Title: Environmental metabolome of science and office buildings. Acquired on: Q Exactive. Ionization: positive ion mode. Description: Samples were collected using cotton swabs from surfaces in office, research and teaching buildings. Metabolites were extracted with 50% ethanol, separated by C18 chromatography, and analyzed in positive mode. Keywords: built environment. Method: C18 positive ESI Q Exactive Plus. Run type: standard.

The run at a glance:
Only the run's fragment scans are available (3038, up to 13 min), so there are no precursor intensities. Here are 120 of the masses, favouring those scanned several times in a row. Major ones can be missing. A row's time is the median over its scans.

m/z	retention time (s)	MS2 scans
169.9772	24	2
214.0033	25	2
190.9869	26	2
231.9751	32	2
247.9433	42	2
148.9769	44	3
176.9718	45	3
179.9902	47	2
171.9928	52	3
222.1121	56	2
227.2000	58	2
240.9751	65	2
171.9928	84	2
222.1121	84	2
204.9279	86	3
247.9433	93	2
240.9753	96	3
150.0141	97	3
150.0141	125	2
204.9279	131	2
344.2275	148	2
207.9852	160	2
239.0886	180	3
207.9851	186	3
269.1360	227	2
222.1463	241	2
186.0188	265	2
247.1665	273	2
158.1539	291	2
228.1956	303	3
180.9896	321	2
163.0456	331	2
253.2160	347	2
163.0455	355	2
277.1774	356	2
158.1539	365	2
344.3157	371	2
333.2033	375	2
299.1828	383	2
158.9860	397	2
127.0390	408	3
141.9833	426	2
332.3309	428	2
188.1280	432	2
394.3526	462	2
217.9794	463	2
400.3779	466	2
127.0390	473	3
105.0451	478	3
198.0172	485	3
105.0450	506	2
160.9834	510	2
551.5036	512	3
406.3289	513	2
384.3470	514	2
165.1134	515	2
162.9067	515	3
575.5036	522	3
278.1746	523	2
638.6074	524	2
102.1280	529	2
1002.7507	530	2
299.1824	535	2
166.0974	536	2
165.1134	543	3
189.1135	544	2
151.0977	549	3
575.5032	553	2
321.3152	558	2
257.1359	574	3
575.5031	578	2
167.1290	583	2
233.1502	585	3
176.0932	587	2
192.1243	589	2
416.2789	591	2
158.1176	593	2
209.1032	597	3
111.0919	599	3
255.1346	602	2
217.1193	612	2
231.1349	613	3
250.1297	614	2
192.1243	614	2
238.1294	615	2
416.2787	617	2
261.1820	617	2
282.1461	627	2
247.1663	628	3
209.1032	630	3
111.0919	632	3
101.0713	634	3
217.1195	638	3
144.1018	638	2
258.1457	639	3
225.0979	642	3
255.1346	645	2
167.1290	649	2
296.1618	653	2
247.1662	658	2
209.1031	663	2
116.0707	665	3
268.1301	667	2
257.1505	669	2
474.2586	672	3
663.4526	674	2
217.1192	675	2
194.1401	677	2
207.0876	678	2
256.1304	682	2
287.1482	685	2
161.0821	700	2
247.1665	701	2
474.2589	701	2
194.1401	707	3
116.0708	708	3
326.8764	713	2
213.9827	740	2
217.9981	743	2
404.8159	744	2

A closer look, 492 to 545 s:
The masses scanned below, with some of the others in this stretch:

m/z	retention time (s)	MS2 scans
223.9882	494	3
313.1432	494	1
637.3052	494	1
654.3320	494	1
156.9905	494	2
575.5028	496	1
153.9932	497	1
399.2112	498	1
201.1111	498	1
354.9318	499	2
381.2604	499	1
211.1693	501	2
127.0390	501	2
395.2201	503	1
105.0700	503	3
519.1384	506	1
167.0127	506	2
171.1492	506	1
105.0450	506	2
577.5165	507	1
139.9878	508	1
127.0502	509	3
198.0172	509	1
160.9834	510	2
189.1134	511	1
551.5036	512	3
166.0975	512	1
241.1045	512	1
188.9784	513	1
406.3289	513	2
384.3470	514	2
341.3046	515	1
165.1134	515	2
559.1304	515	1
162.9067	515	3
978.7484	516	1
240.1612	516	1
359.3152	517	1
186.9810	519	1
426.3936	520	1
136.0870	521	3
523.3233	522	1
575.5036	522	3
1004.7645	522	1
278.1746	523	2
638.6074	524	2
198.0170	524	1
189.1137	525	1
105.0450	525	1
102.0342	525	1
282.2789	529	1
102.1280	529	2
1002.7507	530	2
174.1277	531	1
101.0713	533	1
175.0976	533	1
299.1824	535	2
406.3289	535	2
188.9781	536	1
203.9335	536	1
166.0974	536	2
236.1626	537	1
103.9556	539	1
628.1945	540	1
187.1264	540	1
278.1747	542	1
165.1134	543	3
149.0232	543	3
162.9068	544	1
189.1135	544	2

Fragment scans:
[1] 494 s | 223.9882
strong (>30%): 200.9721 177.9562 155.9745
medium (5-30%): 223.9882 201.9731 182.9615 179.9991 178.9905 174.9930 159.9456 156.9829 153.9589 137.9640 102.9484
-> Reads as inorganic or metal-containing ion. Confidence 0.80.

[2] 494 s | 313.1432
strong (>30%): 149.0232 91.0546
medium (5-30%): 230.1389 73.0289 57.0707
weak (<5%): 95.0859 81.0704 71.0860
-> [M+H]+ of C19H20O4; a weak lead is Benzyl butyl phthalate, CCCCOC(=O)c1ccccc1C(=O)OCc1ccccc1 or something close to it. Confidence 0.68. Likely class: Benzene and substituted derivatives.
Peak formulas, by exact mass:
- 57.0707 = C4H9+
- 73.0289 = C3H5O2+
- 91.0546 = C7H7+
- 95.0859 = C7H11+
- 149.0232 = C8H5O3+

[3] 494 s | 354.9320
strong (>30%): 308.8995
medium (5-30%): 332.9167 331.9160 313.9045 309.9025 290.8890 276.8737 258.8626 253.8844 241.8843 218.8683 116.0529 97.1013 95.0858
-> Reads as inorganic or metal-containing ion. Confidence 0.80.

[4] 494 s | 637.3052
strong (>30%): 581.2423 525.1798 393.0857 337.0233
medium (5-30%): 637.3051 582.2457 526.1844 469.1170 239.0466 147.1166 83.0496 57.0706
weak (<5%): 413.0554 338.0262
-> Ion formula probably C33H51O8P2+. Confidence 0.58.
Structure candidates for C33H50O8P2 [M+H]+, most likely first:
- 47% CC(C)(C)c1ccc(OP2(=O)OCC3(CO2)COP(=O)(Oc2ccc(C(C)(C)C)cc2C(C)(C)C)OC3)c(C(C)(C)C)c1
- 53% none of these
Peak formulas, by exact mass:
- 57.0706 = C4H9+
- 83.0496 = C5H7O+
- 147.1166 = C11H15+
- 239.0466 = C11H12O4P+
- 337.0233 = C11H15O8P2+
- 393.0857 = C15H23O8P2+
- 413.0554 = C17H19O8P2+
- 469.1170 = C21H27O8P2+
- 525.1798 = C25H35O8P2+
- 581.2423 = C29H43O8P2+ loss of C4H8
- 637.3051 = C33H51O8P2+ (precursor)

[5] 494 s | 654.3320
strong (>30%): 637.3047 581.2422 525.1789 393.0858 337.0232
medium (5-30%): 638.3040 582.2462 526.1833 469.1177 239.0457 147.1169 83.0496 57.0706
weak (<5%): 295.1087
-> Tentatively CC(C)(C)c1ccc(OP2(=O)OCC3(CO2)COP(=O)(Oc2ccc(C(C)(C)C)cc2C(C)(C)C)OC3)c(C(C)(C)C)c1 (C33H50O8P2, [M+NH4]+). Confidence 0.65. Likely class: Organic phosphoric acids and derivatives.
Structure candidates for C33H50O8P2 [M+NH4]+, most likely first:
- 65% CC(C)(C)c1ccc(OP2(=O)OCC3(CO2)COP(=O)(Oc2ccc(C(C)(C)C)cc2C(C)(C)C)OC3)c(C(C)(C)C)c1
- 35% none of these
Peak formulas, by exact mass:
- 57.0706 = C4H9+
- 83.0496 = C5H7O+
- 147.1169 = C11H15+
- 239.0457 = C4H17O7P2+
- 337.0232 = C11H15O8P2+
- 393.0858 = C15H23O8P2+
- 469.1177 = C21H27O8P2+
- 581.2422 = C29H43O8P2+ loss of C4H11N
- 637.3047 = C33H51O8P2+ loss of NH3
- 638.3040 = C32H50NO8P2+ loss of CH4

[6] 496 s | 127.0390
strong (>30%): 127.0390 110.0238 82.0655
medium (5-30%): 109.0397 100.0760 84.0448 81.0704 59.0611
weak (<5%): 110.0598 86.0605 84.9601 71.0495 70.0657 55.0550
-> Small ions: 71.0495 C4H7O+.

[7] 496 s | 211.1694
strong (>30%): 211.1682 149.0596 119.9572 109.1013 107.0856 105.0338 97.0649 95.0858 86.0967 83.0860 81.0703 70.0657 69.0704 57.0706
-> Small ions: 109.1013 C8H13+, 107.0856 C8H11+, 97.0649 C6H9O+, 95.0858 C7H11+, 83.0860 C6H11+, 81.0703 C6H9+, 69.0704 C5H9+.

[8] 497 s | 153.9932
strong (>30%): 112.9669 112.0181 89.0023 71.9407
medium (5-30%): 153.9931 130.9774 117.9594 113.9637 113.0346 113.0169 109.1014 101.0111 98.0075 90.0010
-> No annotation.

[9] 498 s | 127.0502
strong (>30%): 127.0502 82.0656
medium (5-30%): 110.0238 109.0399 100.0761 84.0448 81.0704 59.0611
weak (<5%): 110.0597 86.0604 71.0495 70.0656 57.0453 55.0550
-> Likely formula C5H6N2O2 ([M+H]+, ion C5H7N2O2+). Confidence 0.97.
Structure candidates for C5H6N2O2 [M+H]+, most likely first:
- 25% Thymine, Cc1cnc(O)nc1O
- 9% 6-methyl-1H-pyrimidine-2,4-dione, Cc1cc(=O)[nH]c(=O)[nH]1
- 66% none of these
Peak formulas, by exact mass:
- 55.0550 = C4H7+ loss of CN2O2
- 57.0453 = C2H5N2+ loss of C3H2O2
- 71.0495 = C4H7O+ loss of CN2O
- 84.0448 = C4H6NO+ loss of HNCO
- 109.0399 = C5H5N2O+ loss of H2O
- 110.0238 = C5H4NO2+ loss of NH3
- 127.0502 = C5H7N2O2+ (precursor)

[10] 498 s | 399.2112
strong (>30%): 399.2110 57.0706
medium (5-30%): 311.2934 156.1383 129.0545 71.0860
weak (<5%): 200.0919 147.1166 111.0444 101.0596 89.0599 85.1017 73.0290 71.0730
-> Small ions: 156.1383 C9H18NO+, 147.1166 C11H15+, 129.0545 C6H9O3+, 111.0444 C6H7O2+, 101.0596 C5H9O2+, 89.0599 C4H9O2+, 85.1017 C6H13+, 73.0290 C3H5O2+, 71.0860 C5H11+, 57.0706 C4H9+.

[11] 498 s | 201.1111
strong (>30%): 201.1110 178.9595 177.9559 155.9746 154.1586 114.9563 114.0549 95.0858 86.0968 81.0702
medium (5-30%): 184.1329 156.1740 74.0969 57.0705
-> Small ions: 95.0858 C7H11+, 81.0702 C6H9+, 57.0705 C4H9+.

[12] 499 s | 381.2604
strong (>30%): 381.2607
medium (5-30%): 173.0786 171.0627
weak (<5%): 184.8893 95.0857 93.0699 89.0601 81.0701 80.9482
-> Ion formula probably C20H38NaO5+. Confidence 0.67.
Peak formulas, by exact mass:
- 81.0701 = C6H9+
- 93.0699 = C7H9+
- 95.0857 = C7H11+
- 171.0627 = C6H12NaO4+
- 173.0786 = C6H14NaO4+
- 381.2607 = C20H38NaO5+ (precursor)

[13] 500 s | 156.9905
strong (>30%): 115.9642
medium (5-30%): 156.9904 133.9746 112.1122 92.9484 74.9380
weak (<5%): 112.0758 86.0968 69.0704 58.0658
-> Reads as inorganic or metal-containing ion. Confidence 0.80.

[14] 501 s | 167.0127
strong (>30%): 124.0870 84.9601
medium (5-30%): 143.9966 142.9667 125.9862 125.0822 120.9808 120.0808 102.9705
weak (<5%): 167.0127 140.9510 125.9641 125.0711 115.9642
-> Likely calcium adduct ion: CaC5H7N2O2+. This scan alone may not settle the call. Confidence 0.84.

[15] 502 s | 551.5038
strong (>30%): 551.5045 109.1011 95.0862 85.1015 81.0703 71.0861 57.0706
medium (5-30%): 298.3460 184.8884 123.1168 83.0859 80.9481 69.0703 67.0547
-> Ion formula probably C35H67O4+.
Peak formulas, by exact mass:
- 57.0706 = C4H9+
- 67.0547 = C5H7+
- 69.0703 = C5H9+
- 71.0861 = C5H11+
- 81.0703 = C6H9+
- 83.0859 = C6H11+
- 85.1015 = C6H13+
- 95.0862 = C7H11+
- 109.1011 = C8H13+
- 123.1168 = C9H15+
- 551.5045 = C35H67O4+ (precursor)

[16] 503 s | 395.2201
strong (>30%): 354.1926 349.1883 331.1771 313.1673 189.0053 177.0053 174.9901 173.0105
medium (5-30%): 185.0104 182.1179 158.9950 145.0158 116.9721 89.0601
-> Small ions: 89.0601 C4H9O2+.

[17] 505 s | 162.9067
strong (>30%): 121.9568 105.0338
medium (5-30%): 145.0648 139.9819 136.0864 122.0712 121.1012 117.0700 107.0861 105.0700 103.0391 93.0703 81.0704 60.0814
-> Unknown.

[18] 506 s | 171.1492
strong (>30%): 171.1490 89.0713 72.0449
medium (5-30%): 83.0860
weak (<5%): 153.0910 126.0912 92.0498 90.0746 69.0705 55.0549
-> [M+H]+ of C9H18N2O; a weak lead is 3-Cyclohexyl-1,1-dimethylurea, CN(C)C(=O)NC1CCCCC1 or something close to it. Confidence 0.57.
Structure candidates for C9H18N2O [M+H]+, most likely first:
- 44% 3-Cyclohexyl-1,1-dimethylurea, CN(C)C(=O)NC1CCCCC1
- 56% none of these
Peak formulas, by exact mass:
- 55.0549 = C4H7+
- 72.0449 = C3H6NO+ loss of C6H13N
- 83.0860 = C6H11+ loss of C3H8N2O
- 89.0713 = C3H9N2O+ loss of C6H10
- 171.1490 = C9H19N2O+ (precursor)

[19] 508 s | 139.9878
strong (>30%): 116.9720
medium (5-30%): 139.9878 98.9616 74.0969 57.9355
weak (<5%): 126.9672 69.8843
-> Reads as inorganic or metal-containing ion. Confidence 0.80.

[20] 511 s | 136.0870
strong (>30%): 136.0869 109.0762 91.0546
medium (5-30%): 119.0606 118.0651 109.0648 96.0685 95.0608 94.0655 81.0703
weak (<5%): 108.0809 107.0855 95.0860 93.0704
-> The ion is C7H10N3+. Confidence 1.00.
Peak formulas, by exact mass:
- 81.0703 = C6H9+ loss of CHN3
- 94.0655 = C6H8N+ loss of CH2N2
- 95.0608 = C5H7N2+ loss of C2H3N
- 109.0762 = C6H9N2+ loss of HCN
- 119.0606 = C7H7N2+ loss of NH3
- 136.0869 = C7H10N3+ (precursor)

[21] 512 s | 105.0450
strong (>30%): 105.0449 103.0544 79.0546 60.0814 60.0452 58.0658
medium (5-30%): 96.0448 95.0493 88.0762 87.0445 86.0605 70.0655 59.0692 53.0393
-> No annotation.

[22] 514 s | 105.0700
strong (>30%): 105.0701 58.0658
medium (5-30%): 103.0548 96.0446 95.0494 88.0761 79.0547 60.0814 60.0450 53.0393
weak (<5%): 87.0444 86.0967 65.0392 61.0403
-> The ion is C8H9+.

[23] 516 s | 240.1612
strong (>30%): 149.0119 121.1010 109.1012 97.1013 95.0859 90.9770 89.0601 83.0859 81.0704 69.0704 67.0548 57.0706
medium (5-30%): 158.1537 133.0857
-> Small ions: 121.1010 C9H13+, 109.1012 C8H13+, 97.1013 C7H13+, 95.0859 C7H11+, 89.0601 C4H9O2+, 83.0859 C6H11+, 81.0704 C6H9+, 69.0704 C5H9+, 67.0548 C5H7+, 57.0706 C4H9+.

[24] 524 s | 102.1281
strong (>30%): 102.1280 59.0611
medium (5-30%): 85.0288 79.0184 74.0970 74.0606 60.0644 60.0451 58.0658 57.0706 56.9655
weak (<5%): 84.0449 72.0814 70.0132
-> The ion is C6H16N+.

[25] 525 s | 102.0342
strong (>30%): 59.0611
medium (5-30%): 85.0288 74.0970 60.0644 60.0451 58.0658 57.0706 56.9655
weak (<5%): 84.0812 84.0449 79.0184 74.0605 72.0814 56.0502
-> No annotation.

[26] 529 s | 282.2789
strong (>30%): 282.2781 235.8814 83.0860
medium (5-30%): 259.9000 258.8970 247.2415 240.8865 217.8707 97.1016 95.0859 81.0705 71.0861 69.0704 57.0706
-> The ion is C18H36NO+. Confidence 0.98.
Peak formulas, by exact mass:
- 57.0706 = C4H9+
- 69.0704 = C5H9+
- 71.0861 = C5H11+
- 81.0705 = C6H9+
- 83.0860 = C6H11+
- 95.0859 = C7H11+
- 97.1016 = C7H13+
- 247.2415 = C18H31+ loss of H2O + NH3
- 282.2781 = C18H36NO+ (precursor)

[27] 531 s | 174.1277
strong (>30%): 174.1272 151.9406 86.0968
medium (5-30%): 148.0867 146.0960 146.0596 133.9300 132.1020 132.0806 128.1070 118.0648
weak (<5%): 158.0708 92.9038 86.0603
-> Ion formula probably C12H16N+.

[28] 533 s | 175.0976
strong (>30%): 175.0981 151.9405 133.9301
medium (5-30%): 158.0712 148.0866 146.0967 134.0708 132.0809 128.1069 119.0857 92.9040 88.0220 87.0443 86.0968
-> The ion is C9H11N4+. This scan alone may not settle the call.

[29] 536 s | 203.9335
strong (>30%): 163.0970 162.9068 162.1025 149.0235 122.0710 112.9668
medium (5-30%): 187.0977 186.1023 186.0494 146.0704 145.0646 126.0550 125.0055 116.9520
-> Unassigned.

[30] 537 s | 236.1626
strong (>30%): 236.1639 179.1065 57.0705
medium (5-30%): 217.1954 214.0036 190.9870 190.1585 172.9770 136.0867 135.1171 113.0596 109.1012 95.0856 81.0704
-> Ion formula probably C14H22NO2+. Confidence 0.83.
Peak formulas, by exact mass:
- 57.0705 = C4H9+
- 81.0704 = C6H9+
- 95.0856 = C7H11+
- 109.1012 = C8H13+
- 113.0596 = C6H9O2+
- 135.1171 = C10H15+
- 179.1065 = C11H15O2+ loss of C3H7N
- 190.1585 = C13H20N+ loss of CH2O2
- 236.1639 = C14H22NO2+ (precursor)

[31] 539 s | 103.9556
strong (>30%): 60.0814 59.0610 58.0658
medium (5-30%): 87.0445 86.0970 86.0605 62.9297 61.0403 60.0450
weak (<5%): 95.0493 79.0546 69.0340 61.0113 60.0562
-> Unassigned.

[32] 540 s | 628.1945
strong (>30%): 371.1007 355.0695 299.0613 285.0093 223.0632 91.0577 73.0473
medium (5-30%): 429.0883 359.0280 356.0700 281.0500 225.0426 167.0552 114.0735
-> Reads as siloxane background ion. Confidence 0.95.

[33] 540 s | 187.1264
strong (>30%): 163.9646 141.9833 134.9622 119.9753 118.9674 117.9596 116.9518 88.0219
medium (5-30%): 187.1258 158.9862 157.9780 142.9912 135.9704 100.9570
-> Ion formula probably C9H19N2S+. The call may need more than this one scan. Some main peaks are unassigned, so the spectrum may be mixed.

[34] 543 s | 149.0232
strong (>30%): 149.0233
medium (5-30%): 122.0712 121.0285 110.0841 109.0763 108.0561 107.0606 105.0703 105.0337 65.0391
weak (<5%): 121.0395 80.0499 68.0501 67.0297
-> The ion is C8H5O3+.

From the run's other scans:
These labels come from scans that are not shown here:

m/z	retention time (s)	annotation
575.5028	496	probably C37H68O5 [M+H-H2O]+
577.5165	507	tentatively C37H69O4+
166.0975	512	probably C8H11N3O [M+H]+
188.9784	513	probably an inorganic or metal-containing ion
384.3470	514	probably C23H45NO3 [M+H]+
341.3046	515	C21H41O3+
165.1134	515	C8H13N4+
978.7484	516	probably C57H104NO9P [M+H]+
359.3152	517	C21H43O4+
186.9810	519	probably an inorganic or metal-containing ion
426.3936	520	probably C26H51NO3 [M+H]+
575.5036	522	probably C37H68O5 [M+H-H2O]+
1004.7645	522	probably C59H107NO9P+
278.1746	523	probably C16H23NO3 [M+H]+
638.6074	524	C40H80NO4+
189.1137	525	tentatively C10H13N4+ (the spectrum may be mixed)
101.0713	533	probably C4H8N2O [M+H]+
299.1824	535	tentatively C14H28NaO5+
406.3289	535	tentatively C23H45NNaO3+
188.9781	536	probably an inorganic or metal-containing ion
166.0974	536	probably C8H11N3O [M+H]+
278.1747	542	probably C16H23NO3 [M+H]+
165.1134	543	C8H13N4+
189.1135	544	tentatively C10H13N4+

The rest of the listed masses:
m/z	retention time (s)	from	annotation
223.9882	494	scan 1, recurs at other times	probably an inorganic or metal-containing ion (perhaps background, or a peak's tail)
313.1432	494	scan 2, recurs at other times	tentatively Benzyl butyl phthalate or an isomer, C19H20O4 [M+H]+, usually a lab contaminant (perhaps background, or a peak's tail)
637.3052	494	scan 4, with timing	probably [M+H]+ of the molecule that gives 654.3320 (C33H50O8P2), usually a lab contaminant
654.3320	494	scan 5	tentatively CC(C)(C)c1ccc(OP2(=O)OCC3(CO2)COP(=O)(Oc2ccc(C(C)(C)C)cc2C(C)(C)C)OC3)c(C(C)(C)C)c1, C33H50O8P2 [M+NH4]+, usually a lab contaminant
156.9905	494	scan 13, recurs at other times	probably an inorganic or metal-containing ion (perhaps background, or a peak's tail)
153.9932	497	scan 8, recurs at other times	unassigned (perhaps background, or a peak's tail)
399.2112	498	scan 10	unassigned
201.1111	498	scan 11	unassigned
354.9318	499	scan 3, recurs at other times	probably an inorganic or metal-containing ion (perhaps background, or a peak's tail)
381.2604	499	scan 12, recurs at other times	tentatively C20H38NaO5+ (perhaps background, or a peak's tail)
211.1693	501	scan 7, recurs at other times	unassigned (perhaps background, or a peak's tail)
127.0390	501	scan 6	unassigned
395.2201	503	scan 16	unassigned
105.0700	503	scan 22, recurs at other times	probably C8H9+ (perhaps background, or a peak's tail)
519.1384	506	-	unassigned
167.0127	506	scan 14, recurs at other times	probably a calcium adduct ion (perhaps background, or a peak's tail)
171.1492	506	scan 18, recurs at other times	tentatively 3-Cyclohexyl-1,1-dimethylurea or an isomer, C9H18N2O [M+H]+ (perhaps background, or a peak's tail)
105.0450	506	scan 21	unassigned
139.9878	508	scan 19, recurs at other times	probably an inorganic or metal-containing ion (perhaps background, or a peak's tail)
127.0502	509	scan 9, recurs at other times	probably C5H6N2O2 [M+H]+ (perhaps background, or a peak's tail)
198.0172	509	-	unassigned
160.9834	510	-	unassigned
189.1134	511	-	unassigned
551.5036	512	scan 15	tentatively C35H67O4+
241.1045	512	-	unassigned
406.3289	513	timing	probably [M+Na]+ of the molecule that gives 384.3470 (C23H45NO3)
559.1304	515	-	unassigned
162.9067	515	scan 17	unassigned
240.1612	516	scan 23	unassigned
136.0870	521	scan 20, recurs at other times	C7H10N3+ (perhaps background, or a peak's tail)
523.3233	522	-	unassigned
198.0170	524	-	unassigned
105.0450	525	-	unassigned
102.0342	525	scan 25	unassigned
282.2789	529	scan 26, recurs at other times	C18H36NO+ (perhaps background, or a peak's tail)
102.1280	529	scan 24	probably C6H16N+
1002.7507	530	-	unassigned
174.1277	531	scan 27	tentatively C12H16N+
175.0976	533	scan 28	probably C9H11N4+
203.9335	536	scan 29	unassigned
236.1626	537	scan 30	tentatively C14H22NO2+
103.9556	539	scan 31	unassigned
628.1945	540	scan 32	probably a siloxane background ion
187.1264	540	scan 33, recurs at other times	tentatively C9H19N2S+ (the spectrum may be mixed) (perhaps background, or a peak's tail)
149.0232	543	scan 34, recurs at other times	probably C8H5O3+ (perhaps background, or a peak's tail)
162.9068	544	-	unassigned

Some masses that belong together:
- At 494 s, 2 masses probably come from one molecule, tentatively CC(C)(C)c1ccc(OP2(=O)OCC3(CO2)COP(=O)(Oc2ccc(C(C)(C)C)cc2C(C)(C)C)OC3)c(C(C)(C)C)c1 (C33H50O8P2), usually a lab contaminant: 654.3320 [M+NH4]+ and 637.3052 [M+H]+.
- At 514 s, 2 masses probably come from one molecule, C23H45NO3: 384.3470 [M+H]+ and 406.3289 [M+Na]+.